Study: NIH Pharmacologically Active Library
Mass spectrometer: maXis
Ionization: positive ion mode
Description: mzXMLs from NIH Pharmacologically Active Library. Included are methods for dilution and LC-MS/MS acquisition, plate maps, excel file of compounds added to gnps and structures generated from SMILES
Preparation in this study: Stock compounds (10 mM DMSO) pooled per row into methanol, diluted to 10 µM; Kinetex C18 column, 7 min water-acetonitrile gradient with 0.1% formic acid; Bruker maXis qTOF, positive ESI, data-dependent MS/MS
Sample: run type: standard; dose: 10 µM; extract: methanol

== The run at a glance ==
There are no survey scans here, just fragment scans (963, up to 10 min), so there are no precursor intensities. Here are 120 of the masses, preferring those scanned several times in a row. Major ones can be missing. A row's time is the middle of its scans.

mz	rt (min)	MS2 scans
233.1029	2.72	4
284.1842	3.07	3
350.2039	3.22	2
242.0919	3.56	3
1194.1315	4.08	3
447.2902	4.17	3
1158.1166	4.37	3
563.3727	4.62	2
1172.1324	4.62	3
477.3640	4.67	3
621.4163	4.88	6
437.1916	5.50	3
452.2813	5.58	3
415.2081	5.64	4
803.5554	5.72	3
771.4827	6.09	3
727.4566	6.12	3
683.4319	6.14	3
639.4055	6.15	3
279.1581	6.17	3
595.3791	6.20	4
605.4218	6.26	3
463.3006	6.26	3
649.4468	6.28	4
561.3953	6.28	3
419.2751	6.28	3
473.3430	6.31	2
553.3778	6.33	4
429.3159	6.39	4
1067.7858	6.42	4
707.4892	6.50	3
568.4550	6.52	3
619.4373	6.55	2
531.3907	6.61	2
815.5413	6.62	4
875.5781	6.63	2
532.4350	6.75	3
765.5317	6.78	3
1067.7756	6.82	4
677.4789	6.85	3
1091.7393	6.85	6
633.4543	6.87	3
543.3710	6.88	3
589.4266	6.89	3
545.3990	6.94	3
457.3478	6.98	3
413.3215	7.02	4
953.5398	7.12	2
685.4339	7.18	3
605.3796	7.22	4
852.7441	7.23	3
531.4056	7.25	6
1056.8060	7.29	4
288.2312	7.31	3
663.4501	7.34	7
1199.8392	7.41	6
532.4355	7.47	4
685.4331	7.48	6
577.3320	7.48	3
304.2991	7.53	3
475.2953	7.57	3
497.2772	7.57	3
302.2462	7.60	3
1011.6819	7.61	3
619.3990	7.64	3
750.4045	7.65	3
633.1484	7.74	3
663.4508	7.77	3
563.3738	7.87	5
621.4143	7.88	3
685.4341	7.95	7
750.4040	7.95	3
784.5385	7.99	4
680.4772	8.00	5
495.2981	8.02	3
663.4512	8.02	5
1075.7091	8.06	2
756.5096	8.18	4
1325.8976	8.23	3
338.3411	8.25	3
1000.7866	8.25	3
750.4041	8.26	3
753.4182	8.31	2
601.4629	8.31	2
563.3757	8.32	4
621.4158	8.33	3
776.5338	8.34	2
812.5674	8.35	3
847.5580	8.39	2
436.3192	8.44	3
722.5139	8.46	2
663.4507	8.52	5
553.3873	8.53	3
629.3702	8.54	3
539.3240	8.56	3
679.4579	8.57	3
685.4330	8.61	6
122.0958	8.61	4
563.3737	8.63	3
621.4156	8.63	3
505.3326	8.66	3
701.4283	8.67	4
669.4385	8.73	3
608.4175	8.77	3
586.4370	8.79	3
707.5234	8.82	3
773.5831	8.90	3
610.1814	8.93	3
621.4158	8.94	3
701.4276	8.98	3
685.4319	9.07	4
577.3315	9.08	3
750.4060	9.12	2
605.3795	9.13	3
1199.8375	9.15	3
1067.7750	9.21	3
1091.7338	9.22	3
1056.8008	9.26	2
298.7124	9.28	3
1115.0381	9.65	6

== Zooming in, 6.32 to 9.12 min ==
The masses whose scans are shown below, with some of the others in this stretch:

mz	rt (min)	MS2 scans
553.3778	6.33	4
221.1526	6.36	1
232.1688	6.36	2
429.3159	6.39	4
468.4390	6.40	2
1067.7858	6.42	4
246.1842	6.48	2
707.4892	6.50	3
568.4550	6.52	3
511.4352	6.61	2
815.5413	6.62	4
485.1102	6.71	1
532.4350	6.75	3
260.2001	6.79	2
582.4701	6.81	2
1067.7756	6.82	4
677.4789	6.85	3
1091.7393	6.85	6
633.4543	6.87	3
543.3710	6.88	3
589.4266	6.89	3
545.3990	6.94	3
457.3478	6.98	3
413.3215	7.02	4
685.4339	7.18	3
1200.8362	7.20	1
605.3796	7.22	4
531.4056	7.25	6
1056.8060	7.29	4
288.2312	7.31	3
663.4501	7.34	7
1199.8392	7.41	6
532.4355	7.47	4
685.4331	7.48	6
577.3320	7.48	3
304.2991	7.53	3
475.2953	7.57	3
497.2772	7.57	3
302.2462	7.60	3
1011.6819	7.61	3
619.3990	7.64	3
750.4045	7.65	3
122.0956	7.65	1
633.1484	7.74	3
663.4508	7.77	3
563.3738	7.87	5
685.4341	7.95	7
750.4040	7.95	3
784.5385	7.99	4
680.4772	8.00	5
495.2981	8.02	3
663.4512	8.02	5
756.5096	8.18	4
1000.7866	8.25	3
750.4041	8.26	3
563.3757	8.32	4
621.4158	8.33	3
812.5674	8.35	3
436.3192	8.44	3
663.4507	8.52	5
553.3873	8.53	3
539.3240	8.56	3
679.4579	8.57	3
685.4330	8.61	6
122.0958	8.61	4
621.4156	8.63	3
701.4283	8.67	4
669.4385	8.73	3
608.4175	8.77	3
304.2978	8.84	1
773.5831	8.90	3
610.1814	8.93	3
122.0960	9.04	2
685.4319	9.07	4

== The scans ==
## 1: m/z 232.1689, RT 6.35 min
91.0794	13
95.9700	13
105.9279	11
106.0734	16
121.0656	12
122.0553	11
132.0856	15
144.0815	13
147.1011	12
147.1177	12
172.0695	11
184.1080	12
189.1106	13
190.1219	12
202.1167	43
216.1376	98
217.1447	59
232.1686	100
Losses from the precursor: C3H6 to 190.1219. Tentative composition C15H22NO+.

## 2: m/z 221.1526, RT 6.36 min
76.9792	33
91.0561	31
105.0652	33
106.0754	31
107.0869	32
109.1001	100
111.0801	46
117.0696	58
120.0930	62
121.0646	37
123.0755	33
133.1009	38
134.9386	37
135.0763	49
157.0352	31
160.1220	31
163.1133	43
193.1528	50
Tentative composition C14H21O2+. Much of the strong signal is not assigned to this ion.

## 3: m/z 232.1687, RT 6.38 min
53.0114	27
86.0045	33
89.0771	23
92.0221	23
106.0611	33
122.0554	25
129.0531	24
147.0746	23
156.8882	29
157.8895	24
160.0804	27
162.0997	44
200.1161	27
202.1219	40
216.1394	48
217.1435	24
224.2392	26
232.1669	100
Tentative composition C15H22NO+. This scan alone may not settle the call. Much of the strong signal is not assigned to this ion.

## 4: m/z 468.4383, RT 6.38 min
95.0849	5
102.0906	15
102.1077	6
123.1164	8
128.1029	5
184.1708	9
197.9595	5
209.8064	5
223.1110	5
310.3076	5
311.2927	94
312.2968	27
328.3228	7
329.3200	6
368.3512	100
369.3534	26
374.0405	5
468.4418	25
Tentatively CCCCCCCCCCCCCCCCCC(=O)OCCN1C(C)(C)CC(O)CC1(C)C or a related isomer (C29H57NO3, [M+H]+). Confidence 0.69. Likely class: Fatty Acyls. This scan alone may not settle the call.

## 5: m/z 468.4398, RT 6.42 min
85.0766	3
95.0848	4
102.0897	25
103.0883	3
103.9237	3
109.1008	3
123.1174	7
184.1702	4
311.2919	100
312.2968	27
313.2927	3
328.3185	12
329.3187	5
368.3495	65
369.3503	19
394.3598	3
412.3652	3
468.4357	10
Tentatively CCCCCCCCCCCCCCCCCC(=O)OCCN1C(C)(C)CC(O)CC1(C)C or a related isomer (C29H57NO3, [M+H]+). Confidence 0.60. Likely class: Fatty Acyls.

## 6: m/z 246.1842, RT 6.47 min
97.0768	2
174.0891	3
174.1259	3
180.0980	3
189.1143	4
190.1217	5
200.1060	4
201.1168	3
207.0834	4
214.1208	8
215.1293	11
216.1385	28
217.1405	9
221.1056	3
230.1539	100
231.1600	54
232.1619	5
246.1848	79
Likely formula C16H23NO ([M+H]+, ion C16H24NO+). Confidence 0.92.
Structure candidates for C16H23NO [M+H]+, most likely first: 5,7-ditert-butyl-2-methyl-1,3-benzoxazole, Cc1nc2cc(C(C)(C)C)cc(C(C)(C)C)c2o1, p=0.33; 6,8-ditert-butyl-2H-pyrano[2,3-c]pyridine, CC(C)(C)c1cc2c(c(C(C)(C)C)n1)OCC=C2, p=0.04; other, p=0.63

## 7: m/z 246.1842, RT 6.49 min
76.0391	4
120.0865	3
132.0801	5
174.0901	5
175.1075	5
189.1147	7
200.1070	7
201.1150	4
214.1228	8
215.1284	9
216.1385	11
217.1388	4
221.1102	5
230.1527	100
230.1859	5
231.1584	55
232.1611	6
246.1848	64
Likely formula C16H23NO ([M+H]+, ion C16H24NO+). Confidence 0.91.
Structure candidates for C16H23NO [M+H]+, most likely first: 5,7-ditert-butyl-2-methyl-1,3-benzoxazole, Cc1nc2cc(C(C)(C)C)cc(C(C)(C)C)c2o1, p=0.33; 6,8-ditert-butyl-2H-pyrano[2,3-c]pyridine, CC(C)(C)c1cc2c(c(C(C)(C)C)n1)OCC=C2, p=0.04; other, p=0.63

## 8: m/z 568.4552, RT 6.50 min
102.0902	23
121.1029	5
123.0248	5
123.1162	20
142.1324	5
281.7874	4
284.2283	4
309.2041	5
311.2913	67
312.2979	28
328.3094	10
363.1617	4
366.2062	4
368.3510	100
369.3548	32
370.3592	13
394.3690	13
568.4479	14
Likely formula C33H61NO6 ([M+H]+, ion C33H62NO6+). This scan alone may not settle the call. Confidence 0.80.
Structure candidates for C33H61NO6 [M+H]+, most likely first: CCCCCCCCCCCCCCCCCC(=O)OCCN1C(C)(C)CC(OC(=O)CCC(=O)O)CC1(C)C (in silico), p=0.16; other, p=0.84

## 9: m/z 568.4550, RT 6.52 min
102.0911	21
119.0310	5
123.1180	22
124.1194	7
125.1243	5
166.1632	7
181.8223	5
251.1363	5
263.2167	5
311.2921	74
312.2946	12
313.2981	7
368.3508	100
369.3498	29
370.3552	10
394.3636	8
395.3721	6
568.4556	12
Likely formula C33H61NO6 ([M+H]+, ion C33H62NO6+). This scan alone may not settle the call. Confidence 0.76.
Structure candidates for C33H61NO6 [M+H]+, most likely first: CCCCCCCCCCCCCCCCCC(=O)OCCN1C(C)(C)CC(OC(=O)CCC(=O)O)CC1(C)C (in silico), p=0.16; other, p=0.84

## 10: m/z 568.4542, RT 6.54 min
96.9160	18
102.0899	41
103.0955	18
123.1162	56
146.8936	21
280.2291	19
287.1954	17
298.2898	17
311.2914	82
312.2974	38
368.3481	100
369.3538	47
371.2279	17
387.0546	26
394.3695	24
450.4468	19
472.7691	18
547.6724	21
Tentative composition C33H62NO6+. This scan alone may not settle the call.

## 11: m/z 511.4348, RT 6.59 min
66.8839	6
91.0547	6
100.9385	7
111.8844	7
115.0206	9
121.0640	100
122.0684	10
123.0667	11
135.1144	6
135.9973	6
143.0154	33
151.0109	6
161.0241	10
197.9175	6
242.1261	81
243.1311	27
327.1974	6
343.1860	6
Tentatively Thonzonium, CCCCCCCCCCCCCCCC[N+](C)(C)CCN(Cc1ccc(OC)cc1)c1ncccn1 or a related isomer (C32H55N4O, [M]+). Confidence 0.62. Likely class: Phenol ethers.

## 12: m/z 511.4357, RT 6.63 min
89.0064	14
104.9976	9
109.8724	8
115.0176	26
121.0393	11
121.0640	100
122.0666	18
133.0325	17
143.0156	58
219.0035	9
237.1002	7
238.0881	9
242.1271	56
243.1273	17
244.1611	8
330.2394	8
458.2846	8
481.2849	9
Thonzonium, CCCCCCCCCCCCCCCC[N+](C)(C)CCN(Cc1ccc(OC)cc1)c1ncccn1 or a close isomer (C32H55N4O, [M]+). Confidence 1.00. Likely class: Phenol ethers.

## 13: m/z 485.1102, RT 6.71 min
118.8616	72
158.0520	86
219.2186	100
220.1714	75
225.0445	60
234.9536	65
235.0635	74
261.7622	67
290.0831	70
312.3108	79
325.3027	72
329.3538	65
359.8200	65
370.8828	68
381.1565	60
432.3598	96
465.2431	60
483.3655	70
Tentative composition C23H21F3N2NaO3S+. Another ion of the same compound would help confirm this. Much of the strong signal is not assigned to this ion.

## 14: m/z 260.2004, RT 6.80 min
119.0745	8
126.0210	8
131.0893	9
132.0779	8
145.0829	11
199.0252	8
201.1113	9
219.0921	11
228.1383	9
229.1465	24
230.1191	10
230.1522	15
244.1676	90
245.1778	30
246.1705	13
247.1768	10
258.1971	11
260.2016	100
Tentative composition C17H26NO+. Confidence 0.59.

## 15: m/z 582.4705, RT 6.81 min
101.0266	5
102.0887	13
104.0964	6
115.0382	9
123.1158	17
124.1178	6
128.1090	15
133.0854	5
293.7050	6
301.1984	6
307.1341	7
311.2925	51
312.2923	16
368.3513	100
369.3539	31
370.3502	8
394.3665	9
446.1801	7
Tentative composition C34H64NO6+. This scan alone may not settle the call. Confidence 0.89.

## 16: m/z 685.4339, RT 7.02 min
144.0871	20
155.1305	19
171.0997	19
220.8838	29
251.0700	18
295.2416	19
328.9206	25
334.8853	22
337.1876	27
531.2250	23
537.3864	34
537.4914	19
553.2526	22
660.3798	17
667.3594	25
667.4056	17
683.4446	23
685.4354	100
Ion formula C42H63NaO4P+; adduct and structure open. Another ion of the same compound would help confirm this.

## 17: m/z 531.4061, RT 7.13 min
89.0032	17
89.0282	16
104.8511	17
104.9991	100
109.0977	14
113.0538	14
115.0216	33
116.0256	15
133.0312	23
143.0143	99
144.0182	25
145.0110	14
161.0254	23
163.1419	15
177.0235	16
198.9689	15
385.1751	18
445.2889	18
Tentative composition C30H59O5S+. This scan alone may not settle the call. Much of the strong signal is not assigned to this ion.

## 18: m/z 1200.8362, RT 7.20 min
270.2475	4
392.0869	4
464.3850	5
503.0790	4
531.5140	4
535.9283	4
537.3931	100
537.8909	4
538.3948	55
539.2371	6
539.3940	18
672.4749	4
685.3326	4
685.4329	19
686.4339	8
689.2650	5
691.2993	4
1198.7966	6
Tentative composition C62H110N11O12+. Much of the strong signal is not assigned to this ion.

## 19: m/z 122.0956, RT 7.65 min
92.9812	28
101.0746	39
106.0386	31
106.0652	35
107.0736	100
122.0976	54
Likely formula C8H11N ([M+H]+, ion C8H12N+). Confidence 0.97.
Structure candidates for C8H11N [M+H]+, most likely first: N,N-Dimethylaniline, CN(C)c1ccccc1, p=0.32; 3,5-Xylidine, Cc1cc(C)cc(N)c1, p=0.04; other, p=0.64

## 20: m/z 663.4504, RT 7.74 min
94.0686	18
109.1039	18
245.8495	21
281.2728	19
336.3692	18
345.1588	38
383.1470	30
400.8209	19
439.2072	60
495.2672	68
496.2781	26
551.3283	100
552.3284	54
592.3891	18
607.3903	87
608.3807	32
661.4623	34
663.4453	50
Ion formula C42H64O4P+; adduct and structure open. Confidence 0.96.
Structure candidates for C42H63O4P [M+H]+, most likely first: Tris(2,4-di-tert-butylphenyl)phosphate, CC(C)(C)c1ccc(OP(=O)(Oc2ccc(C(C)(C)C)cc2C(C)(C)C)Oc2ccc(C(C)(C)C)cc2C(C)(C)C)c(C(C)(C)C)c1, p=0.21; other, p=0.79

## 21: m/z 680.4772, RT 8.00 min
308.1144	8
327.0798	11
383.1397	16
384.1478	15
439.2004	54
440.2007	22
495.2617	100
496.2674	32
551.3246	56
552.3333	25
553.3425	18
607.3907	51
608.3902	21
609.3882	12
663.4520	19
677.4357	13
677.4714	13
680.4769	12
Ion formula C42H67NO4P+; adduct and structure open. Confidence 0.94. Likely class: Organic phosphoric acids and derivatives.

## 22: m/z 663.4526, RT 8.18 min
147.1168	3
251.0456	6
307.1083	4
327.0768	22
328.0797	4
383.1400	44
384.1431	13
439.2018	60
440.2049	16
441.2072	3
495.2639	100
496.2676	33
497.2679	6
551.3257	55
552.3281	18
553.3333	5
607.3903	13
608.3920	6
Losses from the precursor: C4H8 to 607.3903. Likely Tris(2,4-di-tert-butylphenyl)phosphate, CC(C)(C)c1ccc(OP(=O)(Oc2ccc(C(C)(C)C)cc2C(C)(C)C)Oc2ccc(C(C)(C)C)cc2C(C)(C)C)c(C(C)(C)C)c1 (C42H63O4P, [M+H]+). Confidence 0.84. Likely class: Organic phosphoric acids and derivatives.
Structure candidates for C42H63O4P [M+H]+, most likely first: Tris(2,4-di-tert-butylphenyl)phosphate, CC(C)(C)c1ccc(OP(=O)(Oc2ccc(C(C)(C)C)cc2C(C)(C)C)Oc2ccc(C(C)(C)C)cc2C(C)(C)C)c(C(C)(C)C)c1, p=0.84; other, p=0.16

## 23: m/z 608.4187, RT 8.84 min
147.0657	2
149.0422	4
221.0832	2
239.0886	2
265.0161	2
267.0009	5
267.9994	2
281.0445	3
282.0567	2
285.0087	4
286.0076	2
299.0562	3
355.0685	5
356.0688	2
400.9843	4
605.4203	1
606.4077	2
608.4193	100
Reads as siloxane background ion. Confidence 0.95.

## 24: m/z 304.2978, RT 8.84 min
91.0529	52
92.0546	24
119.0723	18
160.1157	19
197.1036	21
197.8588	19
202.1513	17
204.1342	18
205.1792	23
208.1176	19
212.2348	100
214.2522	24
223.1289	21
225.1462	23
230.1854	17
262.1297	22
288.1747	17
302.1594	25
Tentatively Benzododecinium, CCCCCCCCCCCC[N+](C)(C)Cc1ccccc1 or a related isomer (C21H38N, [M]+). Much of the strong signal is not assigned to this ion.

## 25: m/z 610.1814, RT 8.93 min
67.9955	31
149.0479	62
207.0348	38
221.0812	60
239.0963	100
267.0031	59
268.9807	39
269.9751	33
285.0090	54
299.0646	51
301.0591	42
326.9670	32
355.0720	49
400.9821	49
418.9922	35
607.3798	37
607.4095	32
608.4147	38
Reads as siloxane background ion. This scan alone may not settle the call. Confidence 0.93.

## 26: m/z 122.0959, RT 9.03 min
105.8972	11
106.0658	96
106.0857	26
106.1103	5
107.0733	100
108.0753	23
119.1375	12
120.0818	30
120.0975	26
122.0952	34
Tentatively N,N-Dimethylaniline, CN(C)c1ccccc1 (C8H11N, [M+H]+). Confidence 0.57. Likely class: Pyridines and derivatives.
Structure candidates for C8H11N [M+H]+, most likely first: N,N-Dimethylaniline, CN(C)c1ccccc1, p=0.57; 2,4,6-Trimethylpyridine, Cc1cc(C)nc(C)c1, p=0.05; other, p=0.38

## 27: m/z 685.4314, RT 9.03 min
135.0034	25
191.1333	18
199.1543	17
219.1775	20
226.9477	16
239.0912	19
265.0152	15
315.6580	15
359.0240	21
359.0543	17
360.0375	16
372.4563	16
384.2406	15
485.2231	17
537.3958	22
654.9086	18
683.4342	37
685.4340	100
Tentative composition C42H63NaO4P+. Another ion of the same compound would help confirm this.

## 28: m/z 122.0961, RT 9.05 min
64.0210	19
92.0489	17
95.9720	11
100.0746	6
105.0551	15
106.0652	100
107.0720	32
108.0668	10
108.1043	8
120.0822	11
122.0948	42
Tentatively N,N-Dimethylaniline, CN(C)c1ccccc1 (C8H11N, [M+H]+). Confidence 0.55. Likely class: Pyridines and derivatives. This scan alone may not settle the call.
Structure candidates for C8H11N [M+H]+, most likely first: N,N-Dimethylaniline, CN(C)c1ccccc1, p=0.55; 2,4,6-Trimethylpyridine, Cc1cc(C)nc(C)c1, p=0.05; other, p=0.40

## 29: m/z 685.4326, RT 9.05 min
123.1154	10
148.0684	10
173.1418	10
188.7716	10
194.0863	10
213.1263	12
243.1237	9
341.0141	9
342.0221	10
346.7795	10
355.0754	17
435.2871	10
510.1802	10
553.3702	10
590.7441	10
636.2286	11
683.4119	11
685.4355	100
Tentative composition C42H63NaO4P+. Another ion of the same compound would help confirm this.

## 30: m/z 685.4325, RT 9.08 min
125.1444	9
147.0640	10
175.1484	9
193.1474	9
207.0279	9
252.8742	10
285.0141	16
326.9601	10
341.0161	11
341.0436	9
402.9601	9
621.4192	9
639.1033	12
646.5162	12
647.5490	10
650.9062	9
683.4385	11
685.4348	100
Tentative composition C42H63NaO4P+. Another ion of the same compound would help confirm this.

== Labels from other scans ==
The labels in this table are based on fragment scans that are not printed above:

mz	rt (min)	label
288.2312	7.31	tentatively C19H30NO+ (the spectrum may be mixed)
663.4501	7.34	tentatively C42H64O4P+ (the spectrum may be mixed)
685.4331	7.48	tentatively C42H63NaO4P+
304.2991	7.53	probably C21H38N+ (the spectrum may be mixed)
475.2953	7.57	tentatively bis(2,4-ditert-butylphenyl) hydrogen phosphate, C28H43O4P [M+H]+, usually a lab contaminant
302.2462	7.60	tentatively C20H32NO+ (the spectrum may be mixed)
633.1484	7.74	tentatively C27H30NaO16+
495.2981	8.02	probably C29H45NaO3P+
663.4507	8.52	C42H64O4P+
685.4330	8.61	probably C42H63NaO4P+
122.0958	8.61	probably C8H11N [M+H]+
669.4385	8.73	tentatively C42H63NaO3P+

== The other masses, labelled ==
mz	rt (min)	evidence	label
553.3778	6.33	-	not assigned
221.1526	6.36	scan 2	tentatively C14H21O2+ (the spectrum may be mixed)
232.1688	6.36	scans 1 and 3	tentatively C15H22NO+
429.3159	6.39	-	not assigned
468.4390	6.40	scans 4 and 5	tentatively CCCCCCCCCCCCCCCCCC(=O)OCCN1C(C)(C)CC(O)CC1(C)C or an isomer, C29H57NO3 [M+H]+, usually a lab contaminant
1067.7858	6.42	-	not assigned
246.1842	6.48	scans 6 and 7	probably C16H23NO [M+H]+
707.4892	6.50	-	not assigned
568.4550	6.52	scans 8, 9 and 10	probably C33H61NO6 [M+H]+
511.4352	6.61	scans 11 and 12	Thonzonium or an isomer, C32H55N4O [M]+
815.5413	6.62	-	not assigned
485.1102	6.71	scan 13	tentatively C23H21F3N2NaO3S+ (the spectrum may be mixed)
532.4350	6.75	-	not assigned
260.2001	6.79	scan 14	tentatively C17H26NO+
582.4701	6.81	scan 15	tentatively C34H64NO6+
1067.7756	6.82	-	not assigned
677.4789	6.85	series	probably a PEG-type polymer or detergent, in a series with steps of C2H4O
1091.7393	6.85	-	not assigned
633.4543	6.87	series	probably a PEG-type polymer or detergent, in a series with steps of C2H4O
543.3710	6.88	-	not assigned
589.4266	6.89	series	probably a PEG-type polymer or detergent, in a series with steps of C2H4O
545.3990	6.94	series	probably a PEG-type polymer or detergent, in a series with steps of C2H4O
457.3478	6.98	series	probably a PEG-type polymer or detergent, in a series with steps of C2H4O
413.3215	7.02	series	probably a PEG-type polymer or detergent, in a series with steps of C2H4O
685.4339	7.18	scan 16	probably C42H63NaO4P+
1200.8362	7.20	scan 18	tentatively C62H110N11O12+ (the spectrum may be mixed)
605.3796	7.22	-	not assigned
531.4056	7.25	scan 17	tentatively C30H59O5S+ (the spectrum may be mixed)
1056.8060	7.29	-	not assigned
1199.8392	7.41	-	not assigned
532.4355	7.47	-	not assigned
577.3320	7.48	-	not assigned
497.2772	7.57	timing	probably [M+Na]+ of the molecule that gives 475.2953 (C28H43O4P), usually a lab contaminant
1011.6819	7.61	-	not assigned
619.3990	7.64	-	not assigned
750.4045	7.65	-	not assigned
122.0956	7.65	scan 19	probably C8H11N [M+H]+
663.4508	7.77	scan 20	C42H64O4P+
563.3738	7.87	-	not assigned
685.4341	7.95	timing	probably [M+Na]+ of the molecule that gives 663.4512 (likely Tris(2,4-di-tert-butylphenyl)phosphate), usually a lab contaminant
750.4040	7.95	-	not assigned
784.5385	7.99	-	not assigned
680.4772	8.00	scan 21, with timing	probably [M+NH4]+ of the molecule that gives 663.4512 (likely Tris(2,4-di-tert-butylphenyl)phosphate), usually a lab contaminant
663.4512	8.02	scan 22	likely Tris(2,4-di-tert-butylphenyl)phosphate, C42H63O4P [M+H]+, usually a lab contaminant
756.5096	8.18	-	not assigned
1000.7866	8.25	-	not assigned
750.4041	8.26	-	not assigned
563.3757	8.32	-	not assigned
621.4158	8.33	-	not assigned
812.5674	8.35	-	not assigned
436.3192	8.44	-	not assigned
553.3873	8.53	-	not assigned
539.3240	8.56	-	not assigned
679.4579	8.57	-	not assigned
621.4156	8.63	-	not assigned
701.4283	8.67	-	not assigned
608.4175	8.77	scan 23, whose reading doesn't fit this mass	not assigned
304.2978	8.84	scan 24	tentatively Benzododecinium or an isomer, C21H38N [M]+ (the spectrum may be mixed), usually a lab contaminant
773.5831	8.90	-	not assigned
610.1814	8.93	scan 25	probably a siloxane background ion
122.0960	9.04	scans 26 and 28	tentatively N,N-Dimethylaniline, C8H11N [M+H]+, usually a lab contaminant
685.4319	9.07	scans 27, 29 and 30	tentatively C42H63NaO4P+

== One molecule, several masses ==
- At 7.57 min, 2 masses probably come from one molecule, tentatively bis(2,4-ditert-butylphenyl) hydrogen phosphate (C28H43O4P), usually a lab contaminant: 475.2953 [M+H]+ and 497.2772 [M+Na]+.
- At 8.02 min, 3 masses probably come from one molecule, likely Tris(2,4-di-tert-butylphenyl)phosphate (C42H63O4P), usually a lab contaminant: 663.4512 [M+H]+, 685.4341 [M+Na]+ and 680.4772 [M+NH4]+.